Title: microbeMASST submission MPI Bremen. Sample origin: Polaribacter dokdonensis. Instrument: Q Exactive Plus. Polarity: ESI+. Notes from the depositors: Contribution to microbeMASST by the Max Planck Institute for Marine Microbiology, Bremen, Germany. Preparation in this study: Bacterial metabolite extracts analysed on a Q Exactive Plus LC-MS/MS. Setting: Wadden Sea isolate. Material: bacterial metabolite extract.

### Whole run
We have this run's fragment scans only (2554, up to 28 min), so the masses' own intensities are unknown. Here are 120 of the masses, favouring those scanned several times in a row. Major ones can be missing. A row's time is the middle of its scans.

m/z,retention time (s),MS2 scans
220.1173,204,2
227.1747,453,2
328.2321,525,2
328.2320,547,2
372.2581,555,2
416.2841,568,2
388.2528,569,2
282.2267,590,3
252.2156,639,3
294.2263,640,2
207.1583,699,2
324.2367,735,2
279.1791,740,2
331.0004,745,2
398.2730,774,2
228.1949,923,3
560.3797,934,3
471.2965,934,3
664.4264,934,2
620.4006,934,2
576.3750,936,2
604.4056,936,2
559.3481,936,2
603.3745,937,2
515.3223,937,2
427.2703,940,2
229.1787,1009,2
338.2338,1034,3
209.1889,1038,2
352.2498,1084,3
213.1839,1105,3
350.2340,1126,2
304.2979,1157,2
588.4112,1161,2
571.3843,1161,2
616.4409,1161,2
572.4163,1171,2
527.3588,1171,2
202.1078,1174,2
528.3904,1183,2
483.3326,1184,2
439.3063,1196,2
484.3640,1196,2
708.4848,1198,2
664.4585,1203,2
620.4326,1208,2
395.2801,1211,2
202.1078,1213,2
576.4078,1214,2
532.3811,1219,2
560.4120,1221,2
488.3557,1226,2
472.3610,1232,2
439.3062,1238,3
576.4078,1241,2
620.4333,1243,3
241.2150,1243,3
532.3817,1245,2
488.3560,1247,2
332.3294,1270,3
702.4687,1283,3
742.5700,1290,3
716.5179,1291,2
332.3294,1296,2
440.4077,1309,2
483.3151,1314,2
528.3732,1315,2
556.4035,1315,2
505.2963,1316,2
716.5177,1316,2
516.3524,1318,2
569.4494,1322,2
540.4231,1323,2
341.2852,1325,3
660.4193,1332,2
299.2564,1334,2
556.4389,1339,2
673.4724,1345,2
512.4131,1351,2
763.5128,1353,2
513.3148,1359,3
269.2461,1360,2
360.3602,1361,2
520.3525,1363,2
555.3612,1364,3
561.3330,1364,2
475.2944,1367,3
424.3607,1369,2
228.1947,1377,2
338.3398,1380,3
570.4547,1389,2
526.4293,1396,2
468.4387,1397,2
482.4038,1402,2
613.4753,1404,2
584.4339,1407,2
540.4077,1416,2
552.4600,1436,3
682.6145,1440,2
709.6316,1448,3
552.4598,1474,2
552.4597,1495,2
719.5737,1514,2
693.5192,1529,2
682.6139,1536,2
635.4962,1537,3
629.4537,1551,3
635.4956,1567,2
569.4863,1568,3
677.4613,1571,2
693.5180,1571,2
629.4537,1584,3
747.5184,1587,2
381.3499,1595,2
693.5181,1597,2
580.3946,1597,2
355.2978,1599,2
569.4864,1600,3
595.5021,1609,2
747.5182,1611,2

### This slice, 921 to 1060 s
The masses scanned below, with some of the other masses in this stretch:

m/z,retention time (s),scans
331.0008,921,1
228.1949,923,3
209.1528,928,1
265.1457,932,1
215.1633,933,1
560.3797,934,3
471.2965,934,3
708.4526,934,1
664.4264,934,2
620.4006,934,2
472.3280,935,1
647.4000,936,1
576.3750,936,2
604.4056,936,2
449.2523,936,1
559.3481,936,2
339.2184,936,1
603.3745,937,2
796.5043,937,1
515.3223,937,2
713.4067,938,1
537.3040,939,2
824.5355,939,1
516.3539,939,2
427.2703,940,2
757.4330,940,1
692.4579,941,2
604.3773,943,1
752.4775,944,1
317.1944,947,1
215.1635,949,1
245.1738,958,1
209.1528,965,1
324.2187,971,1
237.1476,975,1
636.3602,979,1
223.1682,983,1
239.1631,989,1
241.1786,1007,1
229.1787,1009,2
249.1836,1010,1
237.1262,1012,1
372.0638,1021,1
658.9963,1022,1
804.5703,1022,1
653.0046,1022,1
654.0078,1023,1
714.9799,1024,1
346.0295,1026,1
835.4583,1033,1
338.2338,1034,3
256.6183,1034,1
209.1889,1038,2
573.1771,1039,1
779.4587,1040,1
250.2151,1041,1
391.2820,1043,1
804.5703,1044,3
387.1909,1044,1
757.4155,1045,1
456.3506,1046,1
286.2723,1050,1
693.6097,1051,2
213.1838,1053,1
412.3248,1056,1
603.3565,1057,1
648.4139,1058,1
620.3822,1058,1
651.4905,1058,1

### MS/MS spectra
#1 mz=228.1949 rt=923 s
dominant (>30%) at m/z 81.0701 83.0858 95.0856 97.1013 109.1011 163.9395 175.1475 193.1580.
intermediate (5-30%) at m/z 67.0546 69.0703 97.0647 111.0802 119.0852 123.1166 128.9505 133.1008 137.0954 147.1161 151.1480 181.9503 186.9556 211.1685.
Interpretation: Ion formula C13H26NO2+; adduct and structure open. Confidence 1.00. Likely class: Fatty Acyls.
Fragment ions:
  67.0546 C5H7+
  69.0703 C5H9+
  81.0701 C6H9+
  83.0858 C6H11+
  95.0856 C7H11+
  97.0647 C6H9O+
  97.1013 C7H13+
  109.1011 C8H13+
  111.0802 C7H11O+
  119.0852 C9H11+
  123.1166 C9H15+
  133.1008 C10H13+
  147.1161 C11H15+
  151.1480 C11H19+ (loss of C2H7NO2)
  175.1475 C13H19+ (loss of 2 H2O + NH3)
  193.1580 C13H21O+ (loss of H2O + NH3)
  211.1685 C13H23O2+ (loss of NH3)

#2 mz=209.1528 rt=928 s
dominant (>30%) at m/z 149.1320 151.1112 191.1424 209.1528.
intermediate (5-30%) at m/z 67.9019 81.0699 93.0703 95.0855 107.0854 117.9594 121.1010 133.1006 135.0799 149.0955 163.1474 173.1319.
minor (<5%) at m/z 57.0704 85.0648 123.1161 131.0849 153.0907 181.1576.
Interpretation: Ion formula C13H21O2+; adduct and structure open. Confidence 1.00.
Fragment ions:
  57.0704 C4H9+
  81.0699 C6H9+
  85.0648 C5H9O+
  93.0703 C7H9+
  95.0855 C7H11+
  107.0854 C8H11+
  121.1010 C9H13+ (loss of C4H8O2)
  123.1161 C9H15+ (loss of C4H6O2)
  131.0849 C10H11+
  133.1006 C10H13+ (loss of C3H8O2)
  135.0799 C9H11O+ (loss of C4H10O)
  149.0955 C10H13O+ (loss of C3H8O)
  149.1320 C11H17+ (loss of C2H4O2)
  151.1112 C10H15O+ (loss of C3H6O)
  153.0907 C9H13O2+ (loss of C4H8)
  163.1474 C12H19+ (loss of CH2O2)
  173.1319 C13H17+ (loss of 2 H2O)
  181.1576 C12H21O+ (loss of CO)
  191.1424 C13H19O+ (loss of H2O)
  209.1528 C13H21O2+ (precursor)

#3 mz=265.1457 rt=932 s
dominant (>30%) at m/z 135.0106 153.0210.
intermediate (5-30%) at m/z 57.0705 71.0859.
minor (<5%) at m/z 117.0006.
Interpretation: Ion C12H25O4S+, likely [M+H]+ of C12H24O4S; structure open. Confidence 0.97.
Fragment ions:
  57.0705 C4H9+
  71.0859 C5H11+
  135.0106 C4H7O3S+
  153.0210 C4H9O4S+

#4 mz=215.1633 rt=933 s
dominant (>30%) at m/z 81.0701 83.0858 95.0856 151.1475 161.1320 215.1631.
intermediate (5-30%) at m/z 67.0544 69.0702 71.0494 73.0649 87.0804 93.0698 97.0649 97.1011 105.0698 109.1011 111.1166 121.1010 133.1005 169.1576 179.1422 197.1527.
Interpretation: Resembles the [M+H-H2O]+ spectrum of Dodecanedioic acid (O=C(O)CCCCCCCCCCC(=O)O, m/z 213.1485); the precursor differs by +H2. That gives C12H23O3+. Suggests two more hydrogens (a reduced form). The formula is firmer than the structure.
Fragment ions:
  67.0544 C5H7+
  69.0702 C5H9+
  71.0494 C4H7O+
  73.0649 C4H9O+
  81.0701 C6H9+
  83.0858 C6H11+
  87.0804 C5H11O+
  93.0698 C7H9+
  95.0856 C7H11+
  97.0649 C6H9O+
  97.1011 C7H13+
  105.0698 C8H9+
  109.1011 C8H13+
  111.1166 C8H15+
  121.1010 C9H13+
  133.1005 C10H13+
  151.1475 C11H19+ (loss of CH2O2 + H2O)
  161.1320 C12H17+ (loss of 3 H2O)
  169.1576 C11H21O+ (loss of CH2O2)
  215.1631 C12H23O3+ (precursor)

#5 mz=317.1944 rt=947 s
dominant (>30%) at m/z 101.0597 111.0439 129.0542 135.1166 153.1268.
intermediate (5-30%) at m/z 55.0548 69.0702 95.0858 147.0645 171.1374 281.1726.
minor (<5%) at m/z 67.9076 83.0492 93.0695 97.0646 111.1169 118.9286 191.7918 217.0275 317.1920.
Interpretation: Ion C16H29O6+, likely [M+H]+ of C16H28O6; structure open. Confidence 0.96.
Fragment ions:
  55.0548 C4H7+
  69.0702 C5H9+
  83.0492 C5H7O+
  95.0858 C7H11+
  97.0646 C6H9O+
  101.0597 C5H9O2+
  111.0439 C6H7O2+
  129.0542 C6H9O3+
  135.1166 C10H15+
  147.0645 C6H11O4+
  153.1268 C10H17O+
  171.1374 C10H19O2+
  317.1920 C16H29O6+ (precursor)

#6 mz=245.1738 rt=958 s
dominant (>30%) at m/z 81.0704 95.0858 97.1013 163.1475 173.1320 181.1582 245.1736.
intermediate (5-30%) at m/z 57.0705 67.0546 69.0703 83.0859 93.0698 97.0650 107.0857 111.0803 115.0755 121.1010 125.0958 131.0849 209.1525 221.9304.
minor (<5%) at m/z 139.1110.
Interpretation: [M+H]+ of C13H24O4. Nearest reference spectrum Brassylic acid, O=C(O)CCCCCCCCCCCC(=O)O; the fit is partial, so an isomer is as likely. In shorthand, FA 13:1;O2. The spectrum does not place double bonds or branches. Belongs to Lipids and lipid-like molecules / Fatty Acyls.
Fragment ions:
  57.0705 C4H9+
  67.0546 C5H7+
  69.0703 C5H9+
  81.0704 C6H9+
  83.0859 C6H11+
  93.0698 C7H9+
  95.0858 C7H11+
  97.0650 C6H9O+
  97.1013 C7H13+
  107.0857 C8H11+
  111.0803 C7H11O+
  115.0755 C6H11O2+
  121.1010 C9H13+
  125.0958 C8H13O+
  131.0849 C10H11+
  139.1110 C9H15O+
  163.1475 C12H19+
  173.1320 C13H17+
  181.1582 C12H21O+ (loss of CH2O2 + H2O)
  209.1525 C13H21O2+ (loss of 2 H2O)
  245.1736 C13H25O4+ (precursor)

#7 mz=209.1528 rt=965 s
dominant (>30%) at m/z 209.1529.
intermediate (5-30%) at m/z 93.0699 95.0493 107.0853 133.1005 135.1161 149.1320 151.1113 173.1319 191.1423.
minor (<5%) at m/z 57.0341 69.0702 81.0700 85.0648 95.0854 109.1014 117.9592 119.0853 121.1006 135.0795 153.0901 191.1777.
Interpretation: Ion formula C13H21O2+; adduct and structure open. Confidence 1.00.
Fragment ions:
  57.0341 C3H5O+
  69.0702 C5H9+
  81.0700 C6H9+
  85.0648 C5H9O+
  93.0699 C7H9+
  95.0493 C6H7O+
  95.0854 C7H11+
  107.0853 C8H11+
  109.1014 C8H13+
  119.0853 C9H11+ (loss of C4H10O2)
  121.1006 C9H13+ (loss of C4H8O2)
  133.1005 C10H13+ (loss of C3H8O2)
  135.0795 C9H11O+ (loss of C4H10O)
  135.1161 C10H15+ (loss of C3H6O2)
  149.1320 C11H17+ (loss of C2H4O2)
  151.1113 C10H15O+ (loss of C3H6O)
  153.0901 C9H13O2+ (loss of C4H8)
  173.1319 C13H17+ (loss of 2 H2O)
  191.1423 C13H19O+ (loss of H2O)
  209.1529 C13H21O2+ (precursor)

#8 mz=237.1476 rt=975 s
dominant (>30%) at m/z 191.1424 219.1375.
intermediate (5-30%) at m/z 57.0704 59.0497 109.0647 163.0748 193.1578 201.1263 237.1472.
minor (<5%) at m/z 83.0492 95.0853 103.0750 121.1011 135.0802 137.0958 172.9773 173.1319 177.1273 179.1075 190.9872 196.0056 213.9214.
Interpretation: Ion formula C14H21O3+; adduct and structure open. Confidence 1.00.
Fragment ions:
  57.0704 C4H9+
  59.0497 C3H7O+
  109.0647 C7H9O+
  163.0748 C10H11O2+ (loss of C4H10O)
  173.1319 C13H17+ (loss of CH2O2 + H2O)
  191.1424 C13H19O+ (loss of CH2O2)
  193.1578 C13H21O+ (loss of CO2)
  201.1263 C14H17O+ (loss of 2 H2O)
  219.1375 C14H19O2+ (loss of H2O)
  237.1472 C14H21O3+ (precursor)

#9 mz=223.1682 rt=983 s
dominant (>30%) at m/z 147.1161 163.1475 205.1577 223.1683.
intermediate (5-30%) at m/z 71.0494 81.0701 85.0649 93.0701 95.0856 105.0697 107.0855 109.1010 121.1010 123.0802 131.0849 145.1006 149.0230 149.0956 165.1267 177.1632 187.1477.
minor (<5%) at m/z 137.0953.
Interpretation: Ion formula C14H23O2+; adduct and structure open. Confidence 1.00.
Fragment ions:
  71.0494 C4H7O+
  81.0701 C6H9+
  85.0649 C5H9O+
  93.0701 C7H9+
  95.0856 C7H11+
  105.0697 C8H9+
  107.0855 C8H11+
  109.1010 C8H13+
  121.1010 C9H13+
  123.0802 C8H11O+
  137.0953 C9H13O+ (loss of C5H10O)
  145.1006 C11H13+
  147.1161 C11H15+ (loss of C3H8O2)
  149.0956 C10H13O+ (loss of C4H10O)
  163.1475 C12H19+ (loss of C2H4O2)
  165.1267 C11H17O+ (loss of C3H6O)
  177.1632 C13H21+ (loss of CH2O2)
  187.1477 C14H19+ (loss of 2 H2O)
  205.1577 C14H21O+ (loss of H2O)
  223.1683 C14H23O2+ (precursor)

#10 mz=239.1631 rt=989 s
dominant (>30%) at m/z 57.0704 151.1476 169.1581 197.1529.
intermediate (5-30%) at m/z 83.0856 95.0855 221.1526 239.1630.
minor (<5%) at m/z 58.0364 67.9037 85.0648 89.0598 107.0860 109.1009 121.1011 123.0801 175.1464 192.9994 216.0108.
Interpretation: Ion formula C14H23O3+; adduct and structure open. Confidence 1.00.
Fragment ions:
  57.0704 C4H9+
  83.0856 C6H11+
  95.0855 C7H11+
  151.1476 C11H19+ (loss of C3H4O3)
  169.1581 C11H21O+ (loss of C3H2O2)
  197.1529 C12H21O2+ (loss of C2H2O)
  221.1526 C14H21O2+ (loss of H2O)
  239.1630 C14H23O3+ (precursor)

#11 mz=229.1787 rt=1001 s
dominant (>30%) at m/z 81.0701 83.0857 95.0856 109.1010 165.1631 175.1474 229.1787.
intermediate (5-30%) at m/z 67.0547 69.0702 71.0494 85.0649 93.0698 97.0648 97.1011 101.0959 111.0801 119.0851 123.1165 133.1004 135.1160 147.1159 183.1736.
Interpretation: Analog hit: Dodecanedioic acid | O=C(O)CCCCCCCCCCC(=O)O | [M+H-H2O]+ | delta +16.0313 | +CH4. That gives C13H25O3+. The formula is firmer than the structure.
Fragment ions:
  67.0547 C5H7+
  69.0702 C5H9+
  71.0494 C4H7O+
  81.0701 C6H9+
  83.0857 C6H11+
  85.0649 C5H9O+
  93.0698 C7H9+
  95.0856 C7H11+
  97.0648 C6H9O+
  97.1011 C7H13+
  101.0959 C6H13O+
  109.1010 C8H13+
  111.0801 C7H11O+
  123.1165 C9H15+
  133.1004 C10H13+
  135.1160 C10H15+
  147.1159 C11H15+
  165.1631 C12H21+ (loss of CH2O2 + H2O)
  175.1474 C13H19+ (loss of 3 H2O)
  183.1736 C12H23O+ (loss of CH2O2)
  229.1787 C13H25O3+ (precursor)

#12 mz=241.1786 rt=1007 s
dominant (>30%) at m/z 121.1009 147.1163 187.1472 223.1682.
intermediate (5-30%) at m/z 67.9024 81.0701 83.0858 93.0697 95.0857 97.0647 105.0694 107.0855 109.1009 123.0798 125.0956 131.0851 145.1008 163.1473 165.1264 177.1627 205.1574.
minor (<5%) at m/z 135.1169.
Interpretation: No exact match. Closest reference: FA 18:2;O ([M+H]+ 297.2424), shifted by -56.0626 (-C4H8). That gives C14H24O3 ([M+H]+). Likely change: C4H8 fewer (shorter chain). The formula is firmer than the structure.
Fragment ions:
  81.0701 C6H9+
  83.0858 C6H11+
  93.0697 C7H9+
  95.0857 C7H11+
  97.0647 C6H9O+
  105.0694 C8H9+
  107.0855 C8H11+
  109.1009 C8H13+
  121.1009 C9H13+
  123.0798 C8H11O+
  125.0956 C8H13O+
  131.0851 C10H11+
  135.1169 C10H15+
  145.1008 C11H13+
  147.1163 C11H15+
  163.1473 C12H19+ (loss of C2H6O3)
  165.1264 C11H17O+ (loss of C3H8O2)
  177.1627 C13H21+ (loss of CH2O2 + H2O)
  187.1472 C14H19+ (loss of 3 H2O)
  223.1682 C14H23O2+ (loss of H2O)

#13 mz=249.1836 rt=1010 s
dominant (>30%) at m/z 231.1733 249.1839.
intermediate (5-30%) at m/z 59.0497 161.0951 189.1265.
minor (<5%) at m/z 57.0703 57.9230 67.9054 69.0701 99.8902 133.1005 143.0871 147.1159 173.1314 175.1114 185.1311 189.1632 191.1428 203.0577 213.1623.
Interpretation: Ion C16H25O2+, likely [M+H]+ of C16H24O2; structure open. Confidence 0.96.
Fragment ions:
  59.0497 C3H7O+
  161.0951 C11H13O+ (loss of C5H12O)
  189.1265 C13H17O+ (loss of C3H8O)
  231.1733 C16H23O+ (loss of H2O)
  249.1839 C16H25O2+ (precursor)
Chance of each structure for C16H24O2 [M+H]+:
  CC1=C2CC3CC(CO)C(C)C2(CC1=O)C3(C)C (13%)
  CCCC1CCC2=C(CCC3(C)C2=CCC3O)O1 (8%)
  CC1(C)CCCC2(C)C1=CC(=O)C1(C)OCCC21 (4%)
  not listed (75%)

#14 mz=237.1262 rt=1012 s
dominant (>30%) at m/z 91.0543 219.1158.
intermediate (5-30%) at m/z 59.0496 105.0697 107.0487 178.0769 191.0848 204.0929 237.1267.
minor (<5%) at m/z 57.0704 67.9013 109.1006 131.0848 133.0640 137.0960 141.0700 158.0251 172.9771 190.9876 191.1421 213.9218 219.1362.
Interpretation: Ion formula C17H17O+; adduct and structure open. Confidence 1.00.
Fragment ions:
  59.0496 C3H7O+
  91.0543 C7H7+
  105.0697 C8H9+
  107.0487 C7H7O+
  191.0848 C15H11+ (loss of C2H6O)
  219.1158 C17H15+ (loss of H2O)
  237.1267 C17H17O+ (precursor)

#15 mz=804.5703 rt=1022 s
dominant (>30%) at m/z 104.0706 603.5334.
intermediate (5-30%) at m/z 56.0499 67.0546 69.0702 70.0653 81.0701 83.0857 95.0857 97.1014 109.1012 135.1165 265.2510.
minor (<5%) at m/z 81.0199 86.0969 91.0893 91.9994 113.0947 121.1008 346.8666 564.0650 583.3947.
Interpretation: Ion C43H83NO10P+, likely [M+H]+ of C43H82NO10P; structure open. Confidence 0.91. Likely class: Glycerophospholipids.
Fragment ions:
  56.0499 C3H6N+
  67.0546 C5H7+
  69.0702 C5H9+
  70.0653 C4H8N+
  81.0701 C6H9+
  83.0857 C6H11+
  86.0969 C5H12N+
  95.0857 C7H11+
  97.1014 C7H13+
  104.0706 C4H10NO2+
  109.1012 C8H13+
  121.1008 C9H13+
  135.1165 C10H15+
  583.3947 C29H60O9P+
  603.5334 C39H71O4+

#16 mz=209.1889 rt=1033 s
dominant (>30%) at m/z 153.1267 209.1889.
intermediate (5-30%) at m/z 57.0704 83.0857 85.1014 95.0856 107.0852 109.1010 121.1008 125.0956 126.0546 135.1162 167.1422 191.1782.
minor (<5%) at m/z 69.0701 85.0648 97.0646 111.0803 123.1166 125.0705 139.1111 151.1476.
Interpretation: Ion formula C14H25O+; adduct and structure open. Confidence 1.00.
Fragment ions:
  57.0704 C4H9+
  69.0701 C5H9+
  83.0857 C6H11+
  85.0648 C5H9O+
  85.1014 C6H13+
  95.0856 C7H11+
  97.0646 C6H9O+
  107.0852 C8H11+
  109.1010 C8H13+
  111.0803 C7H11O+ (loss of C7H14)
  121.1008 C9H13+ (loss of C5H12O)
  123.1166 C9H15+ (loss of C5H10O)
  125.0956 C8H13O+ (loss of C6H12)
  135.1162 C10H15+ (loss of C4H10O)
  139.1111 C9H15O+ (loss of C5H10)
  151.1476 C11H19+ (loss of C3H6O)
  153.1267 C10H17O+ (loss of C4H8)
  167.1422 C11H19O+ (loss of C3H6)
  209.1889 C14H25O+ (precursor)

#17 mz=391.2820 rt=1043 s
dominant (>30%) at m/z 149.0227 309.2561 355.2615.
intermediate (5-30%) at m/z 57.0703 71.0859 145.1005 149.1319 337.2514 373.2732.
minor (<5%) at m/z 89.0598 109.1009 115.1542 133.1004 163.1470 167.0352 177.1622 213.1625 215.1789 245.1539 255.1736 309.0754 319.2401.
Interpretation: Formula C24H38O4, ion [M+H]+. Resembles 12-Ketolithocholic acid (CC(CCC(=O)O)C1CCC2C3CCC4CC(O)CCC4(C)C3CC(=O)C12C) but not peak for peak; possibly an isomer. Belongs to Lipids and lipid-like molecules / Steroids and steroid derivatives.
Fragment ions:
  109.1009 C8H13+
  133.1004 C10H13+
  145.1005 C11H13+
  149.0227 C8H5O3+
  149.1319 C11H17+
  215.1789 C16H23+
  245.1539 C16H21O2+
  309.2561 C23H33+
  337.2514 C24H33O+ (loss of 3 H2O)
  355.2615 C24H35O2+ (loss of 2 H2O)
  373.2732 C24H37O3+ (loss of H2O)

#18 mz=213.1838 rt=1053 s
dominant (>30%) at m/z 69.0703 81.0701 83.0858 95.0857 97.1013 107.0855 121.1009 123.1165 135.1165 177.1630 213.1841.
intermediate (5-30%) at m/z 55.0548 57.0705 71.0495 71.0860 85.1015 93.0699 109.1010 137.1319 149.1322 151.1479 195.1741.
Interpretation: Ion C13H25O2+, likely [M+H]+ of C13H24O2; structure open. Confidence 0.89.
Fragment ions:
  55.0548 C4H7+
  57.0705 C4H9+
  69.0703 C5H9+
  71.0495 C4H7O+
  71.0860 C5H11+
  81.0701 C6H9+
  83.0858 C6H11+
  85.1015 C6H13+
  93.0699 C7H9+
  95.0857 C7H11+
  97.1013 C7H13+
  107.0855 C8H11+
  109.1010 C8H13+
  123.1165 C9H15+ (loss of C4H10O2)
  135.1165 C10H15+
  137.1319 C10H17+ (loss of C3H8O2)
  149.1322 C11H17+
  151.1479 C11H19+ (loss of C2H6O2)
  177.1630 C13H21+ (loss of 2 H2O)
  195.1741 C13H23O+ (loss of H2O)
  213.1841 C13H25O2+ (precursor)

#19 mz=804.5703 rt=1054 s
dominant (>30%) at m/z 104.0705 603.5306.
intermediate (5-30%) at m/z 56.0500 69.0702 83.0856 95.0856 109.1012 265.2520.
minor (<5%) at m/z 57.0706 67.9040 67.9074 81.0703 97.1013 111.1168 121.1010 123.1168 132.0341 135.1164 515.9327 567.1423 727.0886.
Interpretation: Ion C43H83NO10P+, likely [M+H]+ of C43H82NO10P; structure open. Confidence 0.92. Likely class: Glycerophospholipids.
Fragment ions:
  56.0500 C3H6N+
  69.0702 C5H9+
  83.0856 C6H11+
  95.0856 C7H11+
  97.1013 C7H13+
  104.0705 C4H10NO2+
  109.1012 C8H13+
  123.1168 C9H15+
  135.1164 C10H15+
  265.2520 C18H33O+

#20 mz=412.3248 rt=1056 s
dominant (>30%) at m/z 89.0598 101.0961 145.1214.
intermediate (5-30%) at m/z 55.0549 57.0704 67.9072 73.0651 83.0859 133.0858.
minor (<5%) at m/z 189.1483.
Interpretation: Tentatively CCCCOCCOCCOCCOCCOCCOCCOCCCC (C20H42O7, [M+NH4]+). Confidence 0.70. Likely class: Organooxygen compounds.
Fragment ions:
  55.0549 C4H7+
  57.0704 C4H9+
  73.0651 C4H9O+
  83.0859 C6H11+
  89.0598 C4H9O2+
  101.0961 C6H13O+
  133.0858 C6H13O3+
  145.1214 C8H17O2+
  189.1483 C10H21O3+
Chance of each structure for C20H42O7 [M+NH4]+:
  CCCCOCCOCCOCCOCCOCCOCCOCCCC (70%)
  not listed (30%)

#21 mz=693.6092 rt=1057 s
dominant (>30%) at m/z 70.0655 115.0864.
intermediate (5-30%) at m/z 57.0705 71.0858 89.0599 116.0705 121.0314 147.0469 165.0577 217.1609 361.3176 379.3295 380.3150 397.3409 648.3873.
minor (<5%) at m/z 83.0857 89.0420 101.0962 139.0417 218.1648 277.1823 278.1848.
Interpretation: Ion C42H81N2O5+, likely [M+H]+ of C42H80N2O5; structure open. Confidence 0.94. Likely class: Carboxylic acids and derivatives.
Fragment ions:
  57.0705 C4H9+
  70.0655 C4H8N+
  71.0858 C5H11+
  115.0864 C5H11N2O+
  116.0705 C5H10NO2+
  380.3150 C23H42NO3+
  397.3409 C23H45N2O3+
Chance of each structure for C42H80N2O5 [M+H]+:
  CCCCCCCCCCCCCCCC(CC(=O)NC(CCCN)C(=O)O)OC(=O)CCCCCCCCCC1CC1CCCCCC (24%)
  CCCCCCCCCC=CCCCCCCCC(=O)OC(CCCCCCCCC)CCCCCCCC(=O)NC(CCCN)C(=O)O (3%)
  CCCCCCCCC=CCCCCCCCCC(=O)OC(CCCCCCCCCCCCCCC)CC(=O)NC(CCCN)C(=O)O (in silico) (3%)
  not listed (70%)

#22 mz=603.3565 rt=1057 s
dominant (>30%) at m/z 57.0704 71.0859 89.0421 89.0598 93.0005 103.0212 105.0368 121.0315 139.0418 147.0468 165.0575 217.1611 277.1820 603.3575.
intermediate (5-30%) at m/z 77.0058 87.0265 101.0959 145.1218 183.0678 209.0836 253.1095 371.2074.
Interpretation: Low-mass fragments fit 101.0959 C6H13O+, 89.0598 C4H9O2+, 71.0859 C5H11+, 57.0704 C4H9+.

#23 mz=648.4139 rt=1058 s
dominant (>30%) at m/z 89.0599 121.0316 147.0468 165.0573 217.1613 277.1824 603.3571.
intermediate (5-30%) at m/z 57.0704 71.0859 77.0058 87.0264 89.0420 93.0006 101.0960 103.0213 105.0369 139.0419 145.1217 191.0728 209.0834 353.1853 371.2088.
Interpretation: Best ion formula, uncertain: C30H66NO9S2+. Confidence 0.51.
Fragment ions:
  57.0704 C4H9+
  71.0859 C5H11+
  77.0058 C2H5OS+
  87.0264 C4H7S+
  89.0420 C4H9S+
  89.0599 C4H9O2+
  93.0006 C2H5O2S+
  101.0960 C6H13O+
  103.0213 C4H7OS+
  105.0369 C4H9OS+
  121.0316 C4H9O2S+
  139.0419 C4H11O3S+
  145.1217 C8H17O2+
  147.0468 C6H11O2S+
  165.0573 C6H13O3S+
  217.1613 C12H25OS+
  277.1824 C14H29O3S+
  371.2088 C16H35O7S+
  603.3571 C28H59O9S2+ (loss of C2H7N)

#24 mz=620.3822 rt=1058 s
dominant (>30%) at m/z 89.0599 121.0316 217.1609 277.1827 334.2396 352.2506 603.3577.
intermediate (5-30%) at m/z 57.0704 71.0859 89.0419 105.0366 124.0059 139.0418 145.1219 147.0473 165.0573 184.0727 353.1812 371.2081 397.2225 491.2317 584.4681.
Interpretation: Neutral losses: NH3 to 603.3577. Low-mass fragments fit 89.0599 C4H9O2+, 71.0859 C5H11+, 57.0704 C4H9+.

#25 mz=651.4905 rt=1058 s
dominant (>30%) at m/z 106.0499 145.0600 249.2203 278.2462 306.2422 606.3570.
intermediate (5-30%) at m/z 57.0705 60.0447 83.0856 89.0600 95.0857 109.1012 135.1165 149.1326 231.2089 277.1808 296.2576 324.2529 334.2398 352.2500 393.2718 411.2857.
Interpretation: Ion C37H67N2O7+, likely [M+H]+ of C37H66N2O7; structure open. Confidence 0.87. Likely class: Carboxylic acids and derivatives.
Fragment ions:
  57.0705 C4H9+
  60.0447 C2H6NO+
  83.0856 C6H11+
  95.0857 C7H11+
  106.0499 C3H8NO3+
  109.1012 C8H13+
  135.1165 C10H15+
  145.0600 C5H9N2O3+
  149.1326 C11H17+
  249.2203 C17H29O+
  296.2576 C18H34NO2+
  306.2422 C19H32NO2+
  324.2529 C19H34NO3+
  411.2857 C22H39N2O5+

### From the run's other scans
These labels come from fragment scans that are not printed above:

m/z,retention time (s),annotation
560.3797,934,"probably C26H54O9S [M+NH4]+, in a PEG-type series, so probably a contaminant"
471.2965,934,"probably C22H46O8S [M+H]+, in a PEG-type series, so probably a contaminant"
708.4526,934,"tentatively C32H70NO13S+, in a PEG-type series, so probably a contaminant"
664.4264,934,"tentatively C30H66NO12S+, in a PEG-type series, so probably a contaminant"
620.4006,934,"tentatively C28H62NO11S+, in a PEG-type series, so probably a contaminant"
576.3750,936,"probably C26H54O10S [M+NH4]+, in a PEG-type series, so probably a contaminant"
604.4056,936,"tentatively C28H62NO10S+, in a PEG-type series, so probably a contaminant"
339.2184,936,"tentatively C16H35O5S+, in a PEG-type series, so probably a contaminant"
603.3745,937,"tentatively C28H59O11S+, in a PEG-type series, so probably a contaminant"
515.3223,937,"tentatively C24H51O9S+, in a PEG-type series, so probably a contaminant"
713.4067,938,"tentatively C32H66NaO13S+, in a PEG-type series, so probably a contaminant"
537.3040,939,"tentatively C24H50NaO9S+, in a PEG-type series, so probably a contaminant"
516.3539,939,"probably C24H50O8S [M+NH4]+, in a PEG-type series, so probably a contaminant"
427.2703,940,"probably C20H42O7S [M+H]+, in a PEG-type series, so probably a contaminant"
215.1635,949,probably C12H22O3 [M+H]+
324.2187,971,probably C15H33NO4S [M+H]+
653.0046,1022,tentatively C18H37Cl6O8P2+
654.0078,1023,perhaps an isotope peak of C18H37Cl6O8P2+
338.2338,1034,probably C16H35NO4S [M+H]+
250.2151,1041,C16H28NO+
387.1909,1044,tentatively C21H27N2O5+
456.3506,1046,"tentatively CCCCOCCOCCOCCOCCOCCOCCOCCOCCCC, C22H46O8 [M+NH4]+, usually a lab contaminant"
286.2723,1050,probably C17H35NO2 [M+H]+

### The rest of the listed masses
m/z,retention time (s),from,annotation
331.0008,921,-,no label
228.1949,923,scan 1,C13H26NO2+
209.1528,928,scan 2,C13H21O2+
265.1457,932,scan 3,probably C12H24O4S [M+H]+
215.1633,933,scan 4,C12H23O3+
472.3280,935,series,"likely an ethoxylated polymer, one of a series with steps of C2H4O"
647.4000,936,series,"likely an ethoxylated polymer, one of a series with steps of C2H4O"
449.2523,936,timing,"probably [M+Na]+ of the molecule that gives 427.2703 (C20H42O7S), in a PEG-type series, so probably a contaminant"
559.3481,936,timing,"probably [M+H]+ of the molecule that gives 576.3750 (C26H54O10S), in a PEG-type series, so probably a contaminant"
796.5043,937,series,"likely an ethoxylated polymer, one of a series with steps of C2H4O"
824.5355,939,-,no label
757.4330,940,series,"likely an ethoxylated polymer, one of a series with steps of C2H4O"
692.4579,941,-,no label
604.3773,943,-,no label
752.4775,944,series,"likely an ethoxylated polymer, one of a series with steps of C2H4O"
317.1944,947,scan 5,probably C16H28O6 [M+H]+
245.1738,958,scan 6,"tentatively Brassylic acid or an isomer, C13H24O4 [M+H]+, usually a lab contaminant"
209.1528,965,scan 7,C13H21O2+
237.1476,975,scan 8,C14H21O3+
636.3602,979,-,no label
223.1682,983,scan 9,C14H23O2+
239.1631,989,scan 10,C14H23O3+
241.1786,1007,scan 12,probably C14H24O3 [M+H]+
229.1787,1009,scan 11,C13H25O3+
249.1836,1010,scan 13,probably C16H24O2 [M+H]+
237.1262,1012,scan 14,C17H17O+
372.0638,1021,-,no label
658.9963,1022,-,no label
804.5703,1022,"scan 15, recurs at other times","probably C43H82NO10P [M+H]+ (perhaps background, or a peak's tail)"
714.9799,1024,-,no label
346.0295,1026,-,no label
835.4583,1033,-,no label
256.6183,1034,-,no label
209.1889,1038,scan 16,C14H25O+
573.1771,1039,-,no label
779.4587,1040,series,"likely an ethoxylated polymer, one of a series with steps of C2H4O"
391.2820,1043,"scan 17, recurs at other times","tentatively 12-Ketolithocholic acid or an isomer, C24H38O4 [M+H]+ (perhaps background, or a peak's tail)"
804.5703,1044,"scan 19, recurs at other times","probably C43H82NO10P [M+H]+ (perhaps background, or a peak's tail)"
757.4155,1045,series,"likely an ethoxylated polymer, one of a series with steps of C2H4O"
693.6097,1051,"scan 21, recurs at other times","probably C42H80N2O5 [M+H]+ (perhaps background, or a peak's tail)"
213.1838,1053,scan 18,probably C13H24O2 [M+H]+
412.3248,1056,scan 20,"tentatively CCCCOCCOCCOCCOCCOCCOCCOCCCC, C20H42O7 [M+NH4]+, usually a lab contaminant"
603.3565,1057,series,"likely an ethoxylated polymer, one of a series with steps of C2H4O"
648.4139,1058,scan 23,"tentatively C30H66NO9S2+, in a PEG-type series, so probably a contaminant"
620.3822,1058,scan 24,no label
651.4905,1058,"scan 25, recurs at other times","probably C37H66N2O7 [M+H]+ (perhaps background, or a peak's tail)"

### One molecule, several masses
- At 936 s, 2 masses probably come from one molecule, C26H54O10S, in a PEG-type series, so probably a contaminant: 576.3750 [M+NH4]+ and 559.3481 [M+H]+.
- At 940 s, 2 masses probably come from one molecule, C20H42O7S, in a PEG-type series, so probably a contaminant: 427.2703 [M+H]+ and 449.2523 [M+Na]+.